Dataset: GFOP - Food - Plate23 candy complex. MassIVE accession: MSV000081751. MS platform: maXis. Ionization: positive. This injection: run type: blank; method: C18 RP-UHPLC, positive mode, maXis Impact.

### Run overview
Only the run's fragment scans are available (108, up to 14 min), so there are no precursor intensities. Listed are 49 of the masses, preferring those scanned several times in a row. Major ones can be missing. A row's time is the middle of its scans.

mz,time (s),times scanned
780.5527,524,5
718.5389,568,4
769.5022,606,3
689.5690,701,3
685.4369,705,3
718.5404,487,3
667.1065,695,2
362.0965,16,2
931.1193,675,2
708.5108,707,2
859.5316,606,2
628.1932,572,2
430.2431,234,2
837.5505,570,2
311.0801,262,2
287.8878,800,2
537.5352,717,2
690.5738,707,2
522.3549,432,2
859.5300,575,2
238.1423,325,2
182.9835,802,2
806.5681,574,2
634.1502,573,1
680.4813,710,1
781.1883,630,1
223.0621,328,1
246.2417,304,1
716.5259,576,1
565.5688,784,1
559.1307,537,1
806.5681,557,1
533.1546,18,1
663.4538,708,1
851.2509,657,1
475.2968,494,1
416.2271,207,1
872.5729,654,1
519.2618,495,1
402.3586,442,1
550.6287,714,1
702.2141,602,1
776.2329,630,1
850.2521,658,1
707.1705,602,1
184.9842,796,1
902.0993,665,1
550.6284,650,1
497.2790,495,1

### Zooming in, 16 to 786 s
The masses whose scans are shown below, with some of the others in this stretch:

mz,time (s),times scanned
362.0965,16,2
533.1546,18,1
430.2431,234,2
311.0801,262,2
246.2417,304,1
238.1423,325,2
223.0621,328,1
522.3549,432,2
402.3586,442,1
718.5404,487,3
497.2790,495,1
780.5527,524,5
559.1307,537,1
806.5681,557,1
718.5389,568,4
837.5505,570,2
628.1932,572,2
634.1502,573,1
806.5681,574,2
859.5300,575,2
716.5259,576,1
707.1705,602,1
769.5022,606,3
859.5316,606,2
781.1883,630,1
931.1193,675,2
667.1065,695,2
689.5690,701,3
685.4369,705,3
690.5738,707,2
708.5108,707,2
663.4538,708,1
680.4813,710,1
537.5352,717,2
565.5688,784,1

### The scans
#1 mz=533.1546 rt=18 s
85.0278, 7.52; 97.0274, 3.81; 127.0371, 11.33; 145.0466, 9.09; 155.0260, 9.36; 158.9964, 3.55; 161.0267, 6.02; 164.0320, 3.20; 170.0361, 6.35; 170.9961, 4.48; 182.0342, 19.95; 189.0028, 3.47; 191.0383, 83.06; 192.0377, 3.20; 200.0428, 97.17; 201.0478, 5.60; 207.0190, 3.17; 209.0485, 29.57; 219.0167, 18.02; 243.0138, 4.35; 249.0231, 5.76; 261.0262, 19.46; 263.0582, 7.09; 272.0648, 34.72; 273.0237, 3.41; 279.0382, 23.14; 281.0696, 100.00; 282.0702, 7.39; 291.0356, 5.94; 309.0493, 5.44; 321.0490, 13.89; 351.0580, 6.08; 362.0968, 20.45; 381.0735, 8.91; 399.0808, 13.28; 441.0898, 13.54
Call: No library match. Tentative formulas, best first: C20H29N4O11S+ 0.13. Precursor loses C12H20O10 to 209.0485. Low-mass fragments fit 85.0278 C4H5O2+.

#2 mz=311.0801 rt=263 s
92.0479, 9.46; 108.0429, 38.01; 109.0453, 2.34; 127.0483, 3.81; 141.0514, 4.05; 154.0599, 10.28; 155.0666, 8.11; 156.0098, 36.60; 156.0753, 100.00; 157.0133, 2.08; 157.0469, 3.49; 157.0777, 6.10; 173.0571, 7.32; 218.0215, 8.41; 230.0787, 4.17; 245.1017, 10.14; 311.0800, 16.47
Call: Likely Sulfadimethoxine, COc1cc(NS(=O)(=O)c2ccc(N)cc2)nc(OC)n1 (C12H14N4O4S, [M+H]+). Class: Benzene and substituted derivatives.
Fragment ions:
  m/z 108.0429 C4H4N4+•
  m/z 154.0599 C6H8N3O2+ (*Nc1cc(OC)nc(OC)n1)
  m/z 156.0753 C6H10N3O2+ (*Nc1cc(OC)nc(OC)n1)
  m/z 218.0215 C6H8N3O4S+ (*S(=O)(=O)Nc1cc(OC)nc(OC)n1)
  m/z 245.1017 C12H13N4O2+ loss of H2O2S
  m/z 311.0800 precursor
Possible structures for C12H14N4O4S [M+H]+ (probability):
  Sulfadimethoxine, COc1cc(NS(=O)(=O)c2ccc(N)cc2)nc(OC)n1 (0.79)
  sulphamoprine, COc1cc(OC)nc(NS(=O)(=O)c2ccc(N)cc2)n1 (0.09)
  Sulfadoxine, COc1ncnc(NS(=O)(=O)c2ccc(N)cc2)c1OC (0.05)
  other (0.07)

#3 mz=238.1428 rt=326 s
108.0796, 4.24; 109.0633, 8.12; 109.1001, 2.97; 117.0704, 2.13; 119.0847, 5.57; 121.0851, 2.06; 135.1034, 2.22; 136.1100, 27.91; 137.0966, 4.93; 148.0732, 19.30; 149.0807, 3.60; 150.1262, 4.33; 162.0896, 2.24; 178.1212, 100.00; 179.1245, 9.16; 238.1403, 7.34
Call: C13H20NO3+; most likely C13H19NO3 as [M+H]+. No structure assigned.
Fragment ions:
  m/z 108.0796 C7H10N+
  m/z 119.0847 C9H11+
  m/z 137.0966 C9H13O+
  m/z 150.1262 C10H16N+ loss of C3H4O3
  m/z 178.1212 C11H16NO+ loss of C2H4O2
  m/z 238.1403 precursor

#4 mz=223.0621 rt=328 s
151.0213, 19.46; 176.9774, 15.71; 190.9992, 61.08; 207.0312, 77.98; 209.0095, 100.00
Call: Reads as metal adduct ion.

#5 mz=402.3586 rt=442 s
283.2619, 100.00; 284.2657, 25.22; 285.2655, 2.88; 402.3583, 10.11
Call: [M]+ of C23H48NO4; probably 2-hexadecanoyloxyethyl-bis(2-hydroxyethyl)-methylazanium, CCCCCCCCCCCCCCCC(=O)OCC[N+](C)(CCO)CCO or a near isomer.
Fragment ions:
  m/z 283.2619 C18H35O2+
  m/z 402.3583 precursor

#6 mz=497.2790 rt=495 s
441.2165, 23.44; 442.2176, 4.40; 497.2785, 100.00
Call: C28H43NaO4P+; most likely C28H43O4P as [M+Na]+. No structure assigned. Class: Organic phosphoric acids and derivatives. Another ion of the same compound would help confirm this.
Fragment ions:
  m/z 441.2165 C24H35NaO4P+ loss of C4H8
  m/z 497.2785 precursor

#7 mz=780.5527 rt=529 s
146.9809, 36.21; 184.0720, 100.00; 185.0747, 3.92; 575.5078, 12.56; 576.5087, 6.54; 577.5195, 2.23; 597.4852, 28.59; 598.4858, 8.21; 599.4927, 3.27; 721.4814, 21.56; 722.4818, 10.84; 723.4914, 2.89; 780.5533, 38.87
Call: Tentative composition C42H80NNaO8P+. Class: Glycerophospholipids.
Fragment ions:
  m/z 146.9809 C2H5NaO4P+
  m/z 722.4818 C39H72NaO8P+•
  m/z 780.5533 precursor

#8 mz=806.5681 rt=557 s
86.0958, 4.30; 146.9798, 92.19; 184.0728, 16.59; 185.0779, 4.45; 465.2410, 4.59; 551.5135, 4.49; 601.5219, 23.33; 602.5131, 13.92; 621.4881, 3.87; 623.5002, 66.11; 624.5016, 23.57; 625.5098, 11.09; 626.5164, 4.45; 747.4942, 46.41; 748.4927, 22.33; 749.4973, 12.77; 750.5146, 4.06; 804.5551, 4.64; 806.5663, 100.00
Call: Tentative composition C44H82NNaO8P+. Class: Glycerophospholipids.
Fragment ions:
  m/z 86.0958 C5H12N+
  m/z 621.4881 C41H65O4+
  m/z 747.4942 C41H73NaO8P+ loss of C3H9N
  m/z 806.5663 precursor

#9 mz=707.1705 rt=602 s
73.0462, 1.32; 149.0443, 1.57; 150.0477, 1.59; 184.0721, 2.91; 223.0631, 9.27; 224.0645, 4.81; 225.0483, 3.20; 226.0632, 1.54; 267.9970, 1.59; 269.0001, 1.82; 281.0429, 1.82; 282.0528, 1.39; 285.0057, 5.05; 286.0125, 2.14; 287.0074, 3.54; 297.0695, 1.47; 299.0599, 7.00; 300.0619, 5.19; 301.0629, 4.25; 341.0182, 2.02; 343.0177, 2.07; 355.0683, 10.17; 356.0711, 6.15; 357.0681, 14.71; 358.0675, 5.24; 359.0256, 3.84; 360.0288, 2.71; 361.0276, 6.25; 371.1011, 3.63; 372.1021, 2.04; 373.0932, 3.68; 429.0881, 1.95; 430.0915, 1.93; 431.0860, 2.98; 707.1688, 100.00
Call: Reads as siloxane background ion. A better scan would help confirm this.

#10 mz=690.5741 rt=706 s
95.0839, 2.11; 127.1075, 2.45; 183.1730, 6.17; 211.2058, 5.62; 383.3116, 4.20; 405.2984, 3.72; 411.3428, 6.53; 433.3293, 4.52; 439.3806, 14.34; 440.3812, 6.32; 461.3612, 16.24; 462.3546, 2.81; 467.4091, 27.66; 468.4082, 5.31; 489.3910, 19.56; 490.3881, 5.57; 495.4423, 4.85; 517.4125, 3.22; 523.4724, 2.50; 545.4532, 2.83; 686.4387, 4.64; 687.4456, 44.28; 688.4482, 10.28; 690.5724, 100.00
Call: Ion formula C41H78NaO6+; adduct and structure open. What was isolated is the M+1 isotope of that ion.

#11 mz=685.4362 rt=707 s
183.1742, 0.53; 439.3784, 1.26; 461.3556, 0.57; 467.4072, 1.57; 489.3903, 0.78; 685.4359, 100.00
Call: Ion formula C42H63NaO4P+; adduct and structure open. Another ion of the same compound would help confirm this.

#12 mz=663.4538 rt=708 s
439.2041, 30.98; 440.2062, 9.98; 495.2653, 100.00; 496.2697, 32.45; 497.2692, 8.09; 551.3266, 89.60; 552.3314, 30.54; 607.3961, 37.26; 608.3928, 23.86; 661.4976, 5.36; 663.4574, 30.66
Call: Tris(2,4-di-tert-butylphenyl)phosphate, C42H63O4P, [M+H]+, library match (level 2). SMILES CC(C)(C)c1ccc(OP(=O)(Oc2ccc(C(C)(C)C)cc2C(C)(C)C)Oc2ccc(C(C)(C)C)cc2C(C)(C)C)c(C(C)(C)C)c1.
Fragment ions:
  m/z 439.2041 C26H32O4P+
  m/z 495.2653 C30H40O4P+
  m/z 551.3266 C34H48O4P+
  m/z 663.4574 precursor

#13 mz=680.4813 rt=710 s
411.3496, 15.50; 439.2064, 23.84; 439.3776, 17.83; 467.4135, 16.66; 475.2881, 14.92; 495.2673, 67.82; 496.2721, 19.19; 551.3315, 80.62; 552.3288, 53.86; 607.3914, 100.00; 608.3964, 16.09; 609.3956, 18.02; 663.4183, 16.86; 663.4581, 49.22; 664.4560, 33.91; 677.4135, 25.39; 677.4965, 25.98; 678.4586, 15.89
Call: Comes out with scan 12, and together they fit one molecule, C42H63O4P, as [M+H]+ there and [M+NH4]+ here. Likely Tris(2,4-di-tert-butylphenyl)phosphate, CC(C)(C)c1ccc(OP(=O)(Oc2ccc(C(C)(C)C)cc2C(C)(C)C)Oc2ccc(C(C)(C)C)cc2C(C)(C)C)c(C(C)(C)C)c1 (C42H63O4P, [M+NH4]+).

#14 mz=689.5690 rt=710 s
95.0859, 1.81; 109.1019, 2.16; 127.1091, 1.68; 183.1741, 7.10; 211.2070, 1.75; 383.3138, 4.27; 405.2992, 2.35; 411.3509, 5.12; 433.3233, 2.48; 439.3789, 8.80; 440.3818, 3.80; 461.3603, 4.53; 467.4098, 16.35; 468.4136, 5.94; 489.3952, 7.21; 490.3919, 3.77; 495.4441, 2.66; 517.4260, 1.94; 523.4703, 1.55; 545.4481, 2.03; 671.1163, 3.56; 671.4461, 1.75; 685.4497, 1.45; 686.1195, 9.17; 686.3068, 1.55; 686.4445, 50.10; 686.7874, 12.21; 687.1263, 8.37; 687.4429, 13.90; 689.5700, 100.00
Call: Ion formula C41H78NaO6+; adduct and structure open.

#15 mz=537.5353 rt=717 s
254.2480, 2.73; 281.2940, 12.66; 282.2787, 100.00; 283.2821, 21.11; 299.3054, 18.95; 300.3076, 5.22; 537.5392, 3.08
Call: [M+H]+ of C34H68N2O2; a weak lead is N-[2-(hexadecanoylamino)ethyl]hexadecanamide, CCCCCCCCCCCCCCCC(=O)NCCNC(=O)CCCCCCCCCCCCCCC or something close to it. Class: Fatty Acyls.
Fragment ions:
  m/z 281.2940 C18H37N2+
  m/z 282.2787 C18H36NO+
  m/z 299.3054 C18H39N2O+
  m/z 537.5392 precursor

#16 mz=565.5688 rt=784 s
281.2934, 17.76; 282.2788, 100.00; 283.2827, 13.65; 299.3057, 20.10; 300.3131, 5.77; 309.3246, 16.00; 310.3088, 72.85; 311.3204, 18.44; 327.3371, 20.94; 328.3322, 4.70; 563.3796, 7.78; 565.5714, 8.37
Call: [M+H]+ of C36H72N2O2; probably N-[2-(hexadecanoylamino)ethyl]octadecanamide, CCCCCCCCCCCCCCCCCC(=O)NCCNC(=O)CCCCCCCCCCCCCCC or a near isomer. Class: Fatty Acyls.
Fragment ions:
  m/z 281.2934 C18H37N2+
  m/z 282.2788 C18H36NO+
  m/z 299.3057 C18H39N2O+
  m/z 309.3246 C20H41N2+
  m/z 310.3088 C20H40NO+
  m/z 327.3371 C20H43N2O+
  m/z 565.5714 precursor

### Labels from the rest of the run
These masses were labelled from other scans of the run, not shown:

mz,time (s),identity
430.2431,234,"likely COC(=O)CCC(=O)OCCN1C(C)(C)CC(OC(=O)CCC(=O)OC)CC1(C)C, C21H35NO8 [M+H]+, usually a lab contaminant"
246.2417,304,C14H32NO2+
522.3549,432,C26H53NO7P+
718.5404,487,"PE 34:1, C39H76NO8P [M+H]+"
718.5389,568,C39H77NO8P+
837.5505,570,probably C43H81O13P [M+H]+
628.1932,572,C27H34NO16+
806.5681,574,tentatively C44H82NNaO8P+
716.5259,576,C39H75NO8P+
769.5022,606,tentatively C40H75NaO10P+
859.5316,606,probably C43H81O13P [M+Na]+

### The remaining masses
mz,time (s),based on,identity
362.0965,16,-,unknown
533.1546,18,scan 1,unknown
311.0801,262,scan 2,"likely Sulfadimethoxine, C12H14N4O4S [M+H]+, often an added standard"
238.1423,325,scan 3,probably C13H19NO3 [M+H]+
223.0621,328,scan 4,probably a metal adduct ion
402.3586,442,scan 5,"likely 2-hexadecanoyloxyethyl-bis(2-hydroxyethyl)-methylazanium or an isomer, C23H48NO4 [M]+, usually a lab contaminant"
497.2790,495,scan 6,probably C28H43O4P [M+Na]+
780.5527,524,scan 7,tentatively C42H80NNaO8P+
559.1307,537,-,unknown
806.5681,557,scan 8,tentatively C44H82NNaO8P+
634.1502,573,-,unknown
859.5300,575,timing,probably [M+Na]+ of the molecule that gives 837.5505 (C43H81O13P)
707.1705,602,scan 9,probably a siloxane background ion
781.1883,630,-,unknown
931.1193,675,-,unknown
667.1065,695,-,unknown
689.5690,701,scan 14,probably C41H78NaO6+
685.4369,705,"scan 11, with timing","probably [M+Na]+ of the molecule that gives 663.4538 (putatively Tris(2,4-di-tert-butylphenyl)phosphate), usually a lab contaminant"
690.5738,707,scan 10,perhaps an isotope peak of C41H78NaO6+
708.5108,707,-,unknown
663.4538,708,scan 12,"putatively Tris(2,4-di-tert-butylphenyl)phosphate, C42H63O4P [M+H]+, usually a lab contaminant"
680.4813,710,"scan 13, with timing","probably [M+NH4]+ of the molecule that gives 663.4538 (putatively Tris(2,4-di-tert-butylphenyl)phosphate), usually a lab contaminant"
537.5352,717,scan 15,"tentatively N-[2-(hexadecanoylamino)ethyl]hexadecanamide or an isomer, C34H68N2O2 [M+H]+, usually a lab contaminant"
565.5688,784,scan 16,"likely N-[2-(hexadecanoylamino)ethyl]octadecanamide or an isomer, C36H72N2O2 [M+H]+, usually a lab contaminant"

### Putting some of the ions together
- At 570 s, 2 masses probably come from one molecule, C43H81O13P: 837.5505 [M+H]+ and 859.5300 [M+Na]+.
- At 708 s, 3 masses probably come from one molecule, putatively Tris(2,4-di-tert-butylphenyl)phosphate (C42H63O4P), usually a lab contaminant: 663.4538 [M+H]+, 685.4369 [M+Na]+ and 680.4813 [M+NH4]+.